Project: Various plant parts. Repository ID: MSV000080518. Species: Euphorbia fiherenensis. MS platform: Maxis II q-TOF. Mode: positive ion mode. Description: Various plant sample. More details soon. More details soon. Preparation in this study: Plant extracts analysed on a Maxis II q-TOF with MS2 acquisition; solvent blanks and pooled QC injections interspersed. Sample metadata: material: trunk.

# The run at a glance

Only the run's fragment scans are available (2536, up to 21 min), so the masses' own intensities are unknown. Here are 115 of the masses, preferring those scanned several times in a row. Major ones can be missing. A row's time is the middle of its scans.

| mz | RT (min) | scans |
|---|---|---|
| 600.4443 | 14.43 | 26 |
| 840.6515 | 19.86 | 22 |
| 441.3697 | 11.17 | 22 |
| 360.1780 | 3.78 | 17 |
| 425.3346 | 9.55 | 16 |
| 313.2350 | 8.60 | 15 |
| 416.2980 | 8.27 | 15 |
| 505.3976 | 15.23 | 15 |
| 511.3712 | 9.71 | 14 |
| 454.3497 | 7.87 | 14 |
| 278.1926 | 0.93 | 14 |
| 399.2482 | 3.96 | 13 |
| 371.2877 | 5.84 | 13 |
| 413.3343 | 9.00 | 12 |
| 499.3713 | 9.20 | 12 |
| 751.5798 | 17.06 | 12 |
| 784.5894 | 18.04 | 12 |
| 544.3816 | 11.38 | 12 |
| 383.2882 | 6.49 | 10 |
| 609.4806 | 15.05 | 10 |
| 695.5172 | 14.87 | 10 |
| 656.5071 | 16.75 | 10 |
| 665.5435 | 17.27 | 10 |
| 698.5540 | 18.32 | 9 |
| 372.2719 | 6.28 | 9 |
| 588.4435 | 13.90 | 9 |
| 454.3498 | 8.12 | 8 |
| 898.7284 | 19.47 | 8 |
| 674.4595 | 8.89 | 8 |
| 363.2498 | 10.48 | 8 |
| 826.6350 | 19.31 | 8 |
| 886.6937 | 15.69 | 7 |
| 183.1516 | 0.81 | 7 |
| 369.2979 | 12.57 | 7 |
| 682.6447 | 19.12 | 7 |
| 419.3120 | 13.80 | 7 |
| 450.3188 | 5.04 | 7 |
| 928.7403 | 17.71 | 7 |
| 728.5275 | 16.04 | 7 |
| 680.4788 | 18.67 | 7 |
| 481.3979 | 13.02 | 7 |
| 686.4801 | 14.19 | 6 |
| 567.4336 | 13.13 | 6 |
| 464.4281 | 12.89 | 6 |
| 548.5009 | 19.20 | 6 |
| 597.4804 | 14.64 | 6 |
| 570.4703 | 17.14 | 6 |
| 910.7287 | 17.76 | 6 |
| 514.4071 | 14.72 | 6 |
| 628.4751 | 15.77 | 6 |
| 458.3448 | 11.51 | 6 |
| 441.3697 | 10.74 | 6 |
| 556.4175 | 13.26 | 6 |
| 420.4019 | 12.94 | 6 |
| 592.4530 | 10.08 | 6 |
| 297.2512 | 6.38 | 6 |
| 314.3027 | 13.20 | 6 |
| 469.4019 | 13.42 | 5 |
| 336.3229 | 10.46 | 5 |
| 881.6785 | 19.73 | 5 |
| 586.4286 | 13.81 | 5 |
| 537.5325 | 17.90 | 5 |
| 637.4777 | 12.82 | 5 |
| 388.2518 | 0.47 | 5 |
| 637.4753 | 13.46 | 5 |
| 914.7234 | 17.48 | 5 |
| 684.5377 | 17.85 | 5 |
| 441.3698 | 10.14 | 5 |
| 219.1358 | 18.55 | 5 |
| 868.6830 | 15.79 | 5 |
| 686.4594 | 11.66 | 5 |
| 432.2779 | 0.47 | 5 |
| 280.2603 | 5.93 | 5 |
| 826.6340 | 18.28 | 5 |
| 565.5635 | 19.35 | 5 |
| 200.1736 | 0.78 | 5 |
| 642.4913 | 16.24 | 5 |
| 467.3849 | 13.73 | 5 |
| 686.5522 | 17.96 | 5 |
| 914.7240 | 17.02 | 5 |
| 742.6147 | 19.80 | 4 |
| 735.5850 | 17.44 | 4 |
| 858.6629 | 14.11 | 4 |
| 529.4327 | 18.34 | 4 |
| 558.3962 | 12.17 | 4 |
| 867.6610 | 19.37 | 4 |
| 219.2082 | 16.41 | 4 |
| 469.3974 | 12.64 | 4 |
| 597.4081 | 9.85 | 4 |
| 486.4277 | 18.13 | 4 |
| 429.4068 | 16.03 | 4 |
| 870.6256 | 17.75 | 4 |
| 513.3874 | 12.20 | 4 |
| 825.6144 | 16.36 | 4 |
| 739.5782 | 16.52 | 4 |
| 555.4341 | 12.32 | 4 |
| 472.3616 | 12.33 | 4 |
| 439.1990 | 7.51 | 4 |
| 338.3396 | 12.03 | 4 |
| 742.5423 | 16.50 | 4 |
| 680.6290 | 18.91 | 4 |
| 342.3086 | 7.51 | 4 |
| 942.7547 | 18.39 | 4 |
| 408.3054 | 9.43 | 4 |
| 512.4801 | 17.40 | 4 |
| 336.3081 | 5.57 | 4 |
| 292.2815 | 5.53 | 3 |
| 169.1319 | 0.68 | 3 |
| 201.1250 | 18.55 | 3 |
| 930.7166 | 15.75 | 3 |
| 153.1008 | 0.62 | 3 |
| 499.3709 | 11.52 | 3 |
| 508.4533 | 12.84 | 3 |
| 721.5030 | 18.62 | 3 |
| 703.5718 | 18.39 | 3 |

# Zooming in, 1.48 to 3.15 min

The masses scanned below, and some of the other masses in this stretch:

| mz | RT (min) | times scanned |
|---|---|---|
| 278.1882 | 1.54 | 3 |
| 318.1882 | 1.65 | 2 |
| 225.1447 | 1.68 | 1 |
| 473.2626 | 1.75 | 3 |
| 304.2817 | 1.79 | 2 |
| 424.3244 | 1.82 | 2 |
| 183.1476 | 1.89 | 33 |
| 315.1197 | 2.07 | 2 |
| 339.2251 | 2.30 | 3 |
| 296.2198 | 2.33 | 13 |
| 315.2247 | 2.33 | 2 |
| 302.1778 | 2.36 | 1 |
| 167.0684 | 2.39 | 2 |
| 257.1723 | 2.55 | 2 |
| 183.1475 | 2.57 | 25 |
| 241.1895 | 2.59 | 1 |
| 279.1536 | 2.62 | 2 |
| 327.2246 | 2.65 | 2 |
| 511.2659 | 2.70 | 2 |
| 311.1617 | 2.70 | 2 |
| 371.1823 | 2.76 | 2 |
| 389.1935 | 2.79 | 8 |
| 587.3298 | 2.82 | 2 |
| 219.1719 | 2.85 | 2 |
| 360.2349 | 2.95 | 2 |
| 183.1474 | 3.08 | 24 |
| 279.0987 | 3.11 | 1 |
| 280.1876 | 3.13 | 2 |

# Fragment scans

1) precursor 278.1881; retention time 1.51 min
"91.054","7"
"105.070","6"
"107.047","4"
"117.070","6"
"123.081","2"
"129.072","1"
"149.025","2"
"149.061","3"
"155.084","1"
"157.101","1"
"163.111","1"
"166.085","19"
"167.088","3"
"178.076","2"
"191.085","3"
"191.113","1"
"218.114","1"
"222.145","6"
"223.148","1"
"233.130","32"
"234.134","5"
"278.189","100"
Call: Composition C20H24N+; not identified further. (p = 0.98). Class: Dibenzocycloheptenes.
Fragment ions:
  91.054 C7H7+ (loss of C13H17N)
  105.070 C8H9+ (loss of C12H15N)
  117.070 C9H9+ (loss of C11H15N)
  155.084 C12H11+ (loss of C8H13N)
  157.101 C12H13+ (loss of C8H11N)
  191.085 C15H11+ (loss of C5H13N)
  233.130 C18H17+ (loss of C2H7N)
  278.189 C20H24N+ (precursor)

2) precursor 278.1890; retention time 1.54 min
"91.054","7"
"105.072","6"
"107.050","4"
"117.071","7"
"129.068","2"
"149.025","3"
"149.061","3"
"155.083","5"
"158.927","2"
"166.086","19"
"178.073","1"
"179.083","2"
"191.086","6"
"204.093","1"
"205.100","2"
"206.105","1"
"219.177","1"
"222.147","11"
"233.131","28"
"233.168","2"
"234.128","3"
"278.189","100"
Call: Composition C20H24N+; not identified further. (p = 0.98). Class: Dibenzocycloheptenes.
Fragment ions:
  91.054 C7H7+ (loss of C13H17N)
  117.071 C9H9+ (loss of C11H15N)
  129.068 C10H9+ (loss of C10H15N)
  155.083 C12H11+ (loss of C8H13N)
  191.086 C15H11+ (loss of C5H13N)
  205.100 C16H13+ (loss of C4H11N)
  233.131 C18H17+ (loss of C2H7N)
  234.128 C17H16N+ (loss of C3H8)
  278.189 C20H24N+ (precursor)

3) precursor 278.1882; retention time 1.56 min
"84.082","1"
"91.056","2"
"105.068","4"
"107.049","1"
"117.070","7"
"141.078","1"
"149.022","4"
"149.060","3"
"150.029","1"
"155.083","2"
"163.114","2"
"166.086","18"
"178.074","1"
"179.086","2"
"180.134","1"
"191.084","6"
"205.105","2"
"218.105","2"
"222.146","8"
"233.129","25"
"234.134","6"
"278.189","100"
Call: Composition C20H24N+; not identified further. (p = 0.98). Class: Dibenzocycloheptenes.
Fragment ions:
  84.082 C5H10N+ (loss of C15H14)
  91.056 C7H7+ (loss of C13H17N)
  105.068 C8H9+ (loss of C12H15N)
  117.070 C9H9+ (loss of C11H15N)
  179.086 C14H11+ (loss of C6H13N)
  191.084 C15H11+ (loss of C5H13N)
  233.129 C18H17+ (loss of C2H7N)
  278.189 C20H24N+ (precursor)

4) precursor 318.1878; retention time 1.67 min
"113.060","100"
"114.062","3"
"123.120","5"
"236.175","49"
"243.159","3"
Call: Candidate ion formulas, none certain: C15H28NO6+ 0.15. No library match.

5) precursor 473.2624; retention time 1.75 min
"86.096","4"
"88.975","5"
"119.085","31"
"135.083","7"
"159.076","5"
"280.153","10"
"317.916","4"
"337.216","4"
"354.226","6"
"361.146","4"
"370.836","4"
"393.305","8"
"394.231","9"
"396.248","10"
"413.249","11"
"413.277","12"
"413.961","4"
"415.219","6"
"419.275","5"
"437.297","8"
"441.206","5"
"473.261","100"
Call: Precursor loses SO3 to 393.305. Small ions: 86.096 C5H12N+. No formula scored well. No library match.

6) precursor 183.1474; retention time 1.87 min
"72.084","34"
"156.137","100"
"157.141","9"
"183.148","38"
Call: Ion C10H19N2O+, likely [M+H]+ of C10H18N2O; structure open. (p = 0.99).
Fragment ions:
  156.137 C9H18NO+ (loss of HCN)
  183.148 C10H19N2O+ (precursor)
Possible structures (probability):
  N-(1-cyano-2-methylpropyl)-3-methylbutanamide, CC(C)CC(=O)NC(C#N)C(C)C as [M+H]+ 0.08
  Valrocemide, CCCC(CCC)C(=O)NCC(N)=O as [M+H-H2O]+ 0.04
  N-(1-cyano-2-methylpropyl)-2,2-dimethylpropanamide, CC(C)C(C#N)NC(=O)C(C)(C)C as [M+H]+ 0.04
  other 0.84

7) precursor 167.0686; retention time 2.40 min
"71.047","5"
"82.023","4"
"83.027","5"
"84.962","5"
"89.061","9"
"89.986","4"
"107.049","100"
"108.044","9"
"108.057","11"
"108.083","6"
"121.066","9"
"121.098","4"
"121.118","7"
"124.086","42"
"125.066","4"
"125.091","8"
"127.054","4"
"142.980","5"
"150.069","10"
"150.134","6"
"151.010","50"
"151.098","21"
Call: [M+H]+ of C9H10O3; best candidate, uncertain: 3-(2-hydroxyphenyl)propanoate, O=C(O)CCc1ccccc1O.

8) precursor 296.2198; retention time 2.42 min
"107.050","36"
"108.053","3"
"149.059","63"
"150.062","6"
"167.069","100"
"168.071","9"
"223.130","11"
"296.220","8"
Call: Tentative composition C17H30NO3+. (p = 0.73).
Fragment ions:
  107.050 C7H7O+ (loss of C10H23NO2)
  149.059 C9H9O2+
  167.069 C9H11O3+ (loss of C8H19N)
  223.130 C13H19O3+ (loss of C4H11N)
  296.220 C17H30NO3+ (precursor)

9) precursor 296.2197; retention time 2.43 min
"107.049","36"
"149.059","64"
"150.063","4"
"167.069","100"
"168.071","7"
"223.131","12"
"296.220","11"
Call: Tentative composition C17H30NO3+. (p = 0.73).
Fragment ions:
  107.049 C7H7O+ (loss of C10H23NO2)
  149.059 C9H9O2+
  167.069 C9H11O3+ (loss of C8H19N)
  223.131 C13H19O3+ (loss of C4H11N)
  296.220 C17H30NO3+ (precursor)

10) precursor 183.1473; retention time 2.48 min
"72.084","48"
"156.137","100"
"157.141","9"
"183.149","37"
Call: Ion C10H19N2O+, likely [M+H]+ of C10H18N2O; structure open. A better scan would help confirm this. (p = 0.92).
Fragment ions:
  156.137 C9H18NO+ (loss of HCN)
  183.149 C10H19N2O+ (precursor)
Possible structures (probability):
  N-(1-cyano-2-methylpropyl)-3-methylbutanamide, CC(C)CC(=O)NC(C#N)C(C)C as [M+H]+ 0.07
  Valrocemide, CCCC(CCC)C(=O)NCC(N)=O as [M+H-H2O]+ 0.04
  N-(1-cyano-2-methylpropyl)-2,2-dimethylpropanamide, CC(C)C(C#N)NC(=O)C(C)(C)C as [M+H]+ 0.03
  other 0.86

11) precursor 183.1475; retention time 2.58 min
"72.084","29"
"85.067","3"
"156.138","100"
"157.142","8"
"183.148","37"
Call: Ion C10H19N2O+, likely [M+H]+ of C10H18N2O; structure open. A better scan would help confirm this. (p = 0.92).
Fragment ions:
  156.138 C9H18NO+ (loss of HCN)
  183.148 C10H19N2O+ (precursor)
Possible structures (probability):
  N-(1-cyano-2-methylpropyl)-3-methylbutanamide, CC(C)CC(=O)NC(C#N)C(C)C as [M+H]+ 0.07
  Valrocemide, CCCC(CCC)C(=O)NCC(N)=O as [M+H-H2O]+ 0.04
  N-(1-cyano-2-methylpropyl)-2,2-dimethylpropanamide, CC(C)C(C#N)NC(=O)C(C)(C)C as [M+H]+ 0.03
  other 0.86

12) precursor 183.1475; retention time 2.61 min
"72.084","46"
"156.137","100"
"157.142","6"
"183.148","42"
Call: Ion C10H19N2O+, likely [M+H]+ of C10H18N2O; structure open. A better scan would help confirm this. (p = 0.92).
Fragment ions:
  156.137 C9H18NO+ (loss of HCN)
  183.148 C10H19N2O+ (precursor)
Possible structures (probability):
  N-(1-cyano-2-methylpropyl)-3-methylbutanamide, CC(C)CC(=O)NC(C#N)C(C)C as [M+H]+ 0.07
  Valrocemide, CCCC(CCC)C(=O)NCC(N)=O as [M+H-H2O]+ 0.04
  N-(1-cyano-2-methylpropyl)-2,2-dimethylpropanamide, CC(C)C(C#N)NC(=O)C(C)(C)C as [M+H]+ 0.03
  other 0.86

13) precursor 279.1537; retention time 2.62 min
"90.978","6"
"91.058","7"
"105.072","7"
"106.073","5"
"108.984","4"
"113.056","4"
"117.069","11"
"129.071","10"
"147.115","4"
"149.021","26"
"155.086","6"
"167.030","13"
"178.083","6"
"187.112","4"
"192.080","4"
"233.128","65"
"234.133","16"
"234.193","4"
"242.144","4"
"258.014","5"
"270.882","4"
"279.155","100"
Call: Tentative composition C14H24NaO4+. This ion alone may not settle the call.

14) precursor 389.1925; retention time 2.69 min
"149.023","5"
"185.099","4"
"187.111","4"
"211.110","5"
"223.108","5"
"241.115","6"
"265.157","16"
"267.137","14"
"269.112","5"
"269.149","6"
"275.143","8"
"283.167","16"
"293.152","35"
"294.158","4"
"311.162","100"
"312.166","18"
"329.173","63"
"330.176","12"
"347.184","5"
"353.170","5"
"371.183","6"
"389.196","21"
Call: Ion C22H29O6+, likely [M+H]+ of C22H28O6; structure open. (p = 0.92). Class: Prenol lipids.
Fragment ions:
  149.023 C8H5O3+
  187.111 C13H15O+
  211.110 C15H15O+ (loss of C7H14O5)
  265.157 C19H21O+ (loss of C3H8O5)
  267.137 C18H19O2+ (loss of C4H10O4)
  275.143 C20H19O+
  283.167 C19H23O2+ (loss of C3H6O4)
  293.152 C20H21O2+
  311.162 C20H23O3+ (loss of C2H6O3)
  329.173 C20H25O4+ (loss of C2H4O2)
  347.184 C20H27O5+ (loss of C2H2O)
  353.170 C22H25O4+ (loss of 2 H2O)
  371.183 C22H27O5+ (loss of H2O)
  389.196 C22H29O6+ (precursor)

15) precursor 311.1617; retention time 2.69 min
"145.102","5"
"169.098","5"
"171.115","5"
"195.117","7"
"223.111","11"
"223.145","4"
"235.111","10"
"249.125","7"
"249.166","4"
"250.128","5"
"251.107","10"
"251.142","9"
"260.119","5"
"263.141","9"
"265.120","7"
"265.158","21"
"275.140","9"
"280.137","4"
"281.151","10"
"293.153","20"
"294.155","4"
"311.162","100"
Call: Tentative composition C20H23O3+. A better scan would help confirm this. (p = 0.61).
Fragment ions:
  145.102 C11H13+ (loss of C9H10O3)
  171.115 C13H15+ (loss of C7H8O3)
  195.117 C15H15+ (loss of C5H8O3)
  223.111 C16H15O+ (loss of C4H8O2)
  235.111 C17H15O+ (loss of C3H8O2)
  249.125 C18H17O+ (loss of C2H6O2)
  249.166 C19H21+ (loss of CH2O3)
  251.107 C17H15O2+ (loss of C3H8O)
  251.142 C18H19O+ (loss of C2H4O2)
  263.141 C19H19O+ (loss of CH4O2)
  265.120 C18H17O2+ (loss of C2H6O)
  265.158 C19H21O+ (loss of CH2O2)
  275.140 C20H19O+ (loss of 2 H2O)
  281.151 C19H21O2+ (loss of CH2O)
  293.153 C20H21O2+ (loss of H2O)
  311.162 C20H23O3+ (precursor)

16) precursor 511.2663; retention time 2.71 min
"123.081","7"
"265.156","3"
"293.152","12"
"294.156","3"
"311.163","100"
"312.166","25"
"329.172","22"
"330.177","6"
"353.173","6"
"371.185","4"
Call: Candidate ion formulas, none certain: C28H40NaO7+ 0.14. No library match.

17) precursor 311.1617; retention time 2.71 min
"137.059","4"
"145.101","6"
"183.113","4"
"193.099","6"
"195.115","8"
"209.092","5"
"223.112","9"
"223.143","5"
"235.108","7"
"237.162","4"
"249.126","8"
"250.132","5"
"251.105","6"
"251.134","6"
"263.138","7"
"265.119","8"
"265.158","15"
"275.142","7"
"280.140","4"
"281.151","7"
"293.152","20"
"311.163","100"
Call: Tentative composition C20H23O3+. A better scan would help confirm this. (p = 0.61).
Fragment ions:
  137.059 C8H9O2+ (loss of C12H14O)
  145.101 C11H13+ (loss of C9H10O3)
  193.099 C15H13+ (loss of C5H10O3)
  195.115 C15H15+ (loss of C5H8O3)
  223.112 C16H15O+ (loss of C4H8O2)
  237.162 C18H21+ (loss of C2H2O3)
  249.126 C18H17O+ (loss of C2H6O2)
  251.105 C17H15O2+ (loss of C3H8O)
  265.119 C18H17O2+ (loss of C2H6O)
  265.158 C19H21O+ (loss of CH2O2)
  275.142 C20H19O+ (loss of 2 H2O)
  281.151 C19H21O2+ (loss of CH2O)
  293.152 C20H21O2+ (loss of H2O)
  311.163 C20H23O3+ (precursor)

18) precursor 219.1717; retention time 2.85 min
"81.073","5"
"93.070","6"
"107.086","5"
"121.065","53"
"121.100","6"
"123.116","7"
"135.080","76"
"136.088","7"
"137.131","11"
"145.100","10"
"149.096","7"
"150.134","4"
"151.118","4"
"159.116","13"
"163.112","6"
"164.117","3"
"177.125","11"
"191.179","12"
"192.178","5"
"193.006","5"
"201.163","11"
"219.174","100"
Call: Ion C15H23O+, likely [M+H]+ of C15H22O; structure open. (p = 0.71).
Fragment ions:
  93.070 C7H9+ (loss of C8H14O)
  107.086 C8H11+ (loss of C7H12O)
  121.065 C8H9O+ (loss of C7H14)
  121.100 C9H13+ (loss of C6H10O)
  123.116 C9H15+ (loss of C6H8O)
  135.080 C9H11O+ (loss of C6H12)
  137.131 C10H17+ (loss of C5H6O)
  145.100 C11H13+ (loss of C4H10O)
  149.096 C10H13O+ (loss of C5H10)
  159.116 C12H15+ (loss of C3H8O)
  163.112 C11H15O+ (loss of C4H8)
  177.125 C12H17O+ (loss of C3H6)
  191.179 C14H23+ (loss of CO)
  201.163 C15H21+ (loss of H2O)
  219.174 C15H23O+ (precursor)

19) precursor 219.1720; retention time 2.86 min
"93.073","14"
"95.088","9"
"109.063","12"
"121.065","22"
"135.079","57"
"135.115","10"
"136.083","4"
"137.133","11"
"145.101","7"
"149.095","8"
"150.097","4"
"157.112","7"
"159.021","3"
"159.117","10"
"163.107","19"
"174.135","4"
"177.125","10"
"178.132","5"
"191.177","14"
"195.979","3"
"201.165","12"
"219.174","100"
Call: Tentative composition C15H23O+. (p = 0.80).
Fragment ions:
  109.063 C7H9O+ (loss of C8H14)
  121.065 C8H9O+ (loss of C7H14)
  135.079 C9H11O+ (loss of C6H12)
  135.115 C10H15+ (loss of C5H8O)
  137.133 C10H17+ (loss of C5H6O)
  145.101 C11H13+ (loss of C4H10O)
  149.095 C10H13O+ (loss of C5H10)
  159.117 C12H15+ (loss of C3H8O)
  191.177 C14H23+ (loss of CO)
  201.165 C15H21+ (loss of H2O)
  219.174 C15H23O+ (precursor)
Possible structures for C15H22O [M+H]+ (probability):
  CC1=C2C(=O)C3CCC(C)C2(CC1)C3(C)C 0.14
  CC1CCC=C2CC(=O)C3C(C3(C)C)C21C 0.06
  3,4-dibutyl-1H-cyclopenta[c]furan, CCCCC1=CC=C2COC(CCCC)=C12 0.05
  other 0.75

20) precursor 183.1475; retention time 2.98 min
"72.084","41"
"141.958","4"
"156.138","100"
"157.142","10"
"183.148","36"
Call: Ion C10H19N2O+, likely [M+H]+ of C10H18N2O; structure open. A better scan would help confirm this. (p = 0.92).
Fragment ions:
  156.138 C9H18NO+ (loss of HCN)
  183.148 C10H19N2O+ (precursor)
Possible structures (probability):
  N-(1-cyano-2-methylpropyl)-3-methylbutanamide, CC(C)CC(=O)NC(C#N)C(C)C as [M+H]+ 0.07
  Valrocemide, CCCC(CCC)C(=O)NCC(N)=O as [M+H-H2O]+ 0.04
  N-(1-cyano-2-methylpropyl)-2,2-dimethylpropanamide, CC(C)C(C#N)NC(=O)C(C)(C)C as [M+H]+ 0.03
  other 0.86

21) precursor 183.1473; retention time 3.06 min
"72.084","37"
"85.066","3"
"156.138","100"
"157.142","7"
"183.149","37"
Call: Ion C10H19N2O+, likely [M+H]+ of C10H18N2O; structure open. A better scan would help confirm this. (p = 0.92).
Fragment ions:
  156.138 C9H18NO+ (loss of HCN)
  183.149 C10H19N2O+ (precursor)
Possible structures (probability):
  N-(1-cyano-2-methylpropyl)-3-methylbutanamide, CC(C)CC(=O)NC(C#N)C(C)C as [M+H]+ 0.07
  Valrocemide, CCCC(CCC)C(=O)NCC(N)=O as [M+H-H2O]+ 0.04
  N-(1-cyano-2-methylpropyl)-2,2-dimethylpropanamide, CC(C)C(C#N)NC(=O)C(C)(C)C as [M+H]+ 0.03
  other 0.86

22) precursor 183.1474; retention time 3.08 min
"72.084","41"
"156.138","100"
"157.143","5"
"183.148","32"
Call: Ion C10H19N2O+, likely [M+H]+ of C10H18N2O; structure open. A better scan would help confirm this. (p = 0.92).
Fragment ions:
  156.138 C9H18NO+ (loss of HCN)
  183.148 C10H19N2O+ (precursor)
Possible structures (probability):
  N-(1-cyano-2-methylpropyl)-3-methylbutanamide, CC(C)CC(=O)NC(C#N)C(C)C as [M+H]+ 0.07
  Valrocemide, CCCC(CCC)C(=O)NCC(N)=O as [M+H-H2O]+ 0.04
  N-(1-cyano-2-methylpropyl)-2,2-dimethylpropanamide, CC(C)C(C#N)NC(=O)C(C)(C)C as [M+H]+ 0.03
  other 0.86

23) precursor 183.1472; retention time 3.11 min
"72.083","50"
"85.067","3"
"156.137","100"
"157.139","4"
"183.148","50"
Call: Ion C10H19N2O+, likely [M+H]+ of C10H18N2O; structure open. A better scan would help confirm this. (p = 0.92).
Fragment ions:
  156.137 C9H18NO+ (loss of HCN)
  183.148 C10H19N2O+ (precursor)
Possible structures (probability):
  N-(1-cyano-2-methylpropyl)-3-methylbutanamide, CC(C)CC(=O)NC(C#N)C(C)C as [M+H]+ 0.07
  Valrocemide, CCCC(CCC)C(=O)NCC(N)=O as [M+H-H2O]+ 0.04
  N-(1-cyano-2-methylpropyl)-2,2-dimethylpropanamide, CC(C)C(C#N)NC(=O)C(C)(C)C as [M+H]+ 0.03
  other 0.86

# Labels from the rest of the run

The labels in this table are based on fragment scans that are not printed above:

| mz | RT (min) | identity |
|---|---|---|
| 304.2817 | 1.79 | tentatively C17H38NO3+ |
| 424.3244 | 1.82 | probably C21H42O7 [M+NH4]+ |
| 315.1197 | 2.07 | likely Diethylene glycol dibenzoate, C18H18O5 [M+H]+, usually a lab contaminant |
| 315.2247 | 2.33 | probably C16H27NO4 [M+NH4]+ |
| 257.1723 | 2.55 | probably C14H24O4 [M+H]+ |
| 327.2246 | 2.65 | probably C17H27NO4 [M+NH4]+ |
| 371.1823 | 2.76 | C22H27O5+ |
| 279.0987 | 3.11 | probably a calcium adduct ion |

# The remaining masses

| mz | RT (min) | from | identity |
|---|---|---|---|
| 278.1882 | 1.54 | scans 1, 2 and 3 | C20H24N+ |
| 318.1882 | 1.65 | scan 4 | not assigned |
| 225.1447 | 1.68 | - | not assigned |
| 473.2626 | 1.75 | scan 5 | not assigned |
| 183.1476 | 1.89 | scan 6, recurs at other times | probably C10H18N2O [M+H]+ (perhaps background, or a peak's tail) |
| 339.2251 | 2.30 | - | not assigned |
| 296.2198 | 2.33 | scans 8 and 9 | tentatively C17H30NO3+ |
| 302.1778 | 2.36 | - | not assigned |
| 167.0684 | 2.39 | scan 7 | tentatively 3-(2-hydroxyphenyl)propanoate, C9H10O3 [M+H]+ |
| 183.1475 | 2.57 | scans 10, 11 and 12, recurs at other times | probably C10H18N2O [M+H]+ (perhaps background, or a peak's tail) |
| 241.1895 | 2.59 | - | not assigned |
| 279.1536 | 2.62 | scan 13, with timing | probably [M+Na]+ of the molecule that gives 257.1723 (C14H24O4) |
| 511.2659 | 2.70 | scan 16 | not assigned |
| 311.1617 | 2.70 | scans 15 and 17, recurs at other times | tentatively C20H23O3+ (perhaps background, or a peak's tail) |
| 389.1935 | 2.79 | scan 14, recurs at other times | probably C22H28O6 [M+H]+ (perhaps background, or a peak's tail) |
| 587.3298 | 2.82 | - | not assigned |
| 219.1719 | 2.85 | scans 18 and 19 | probably C15H22O [M+H]+ |
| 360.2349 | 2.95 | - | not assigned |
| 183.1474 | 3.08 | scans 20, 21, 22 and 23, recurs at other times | probably C10H18N2O [M+H]+ (perhaps background, or a peak's tail) |
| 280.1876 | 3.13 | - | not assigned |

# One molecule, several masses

- At 2.55 min, 2 masses probably come from one molecule, C14H24O4: 257.1723 [M+H]+ and 279.1536 [M+Na]+.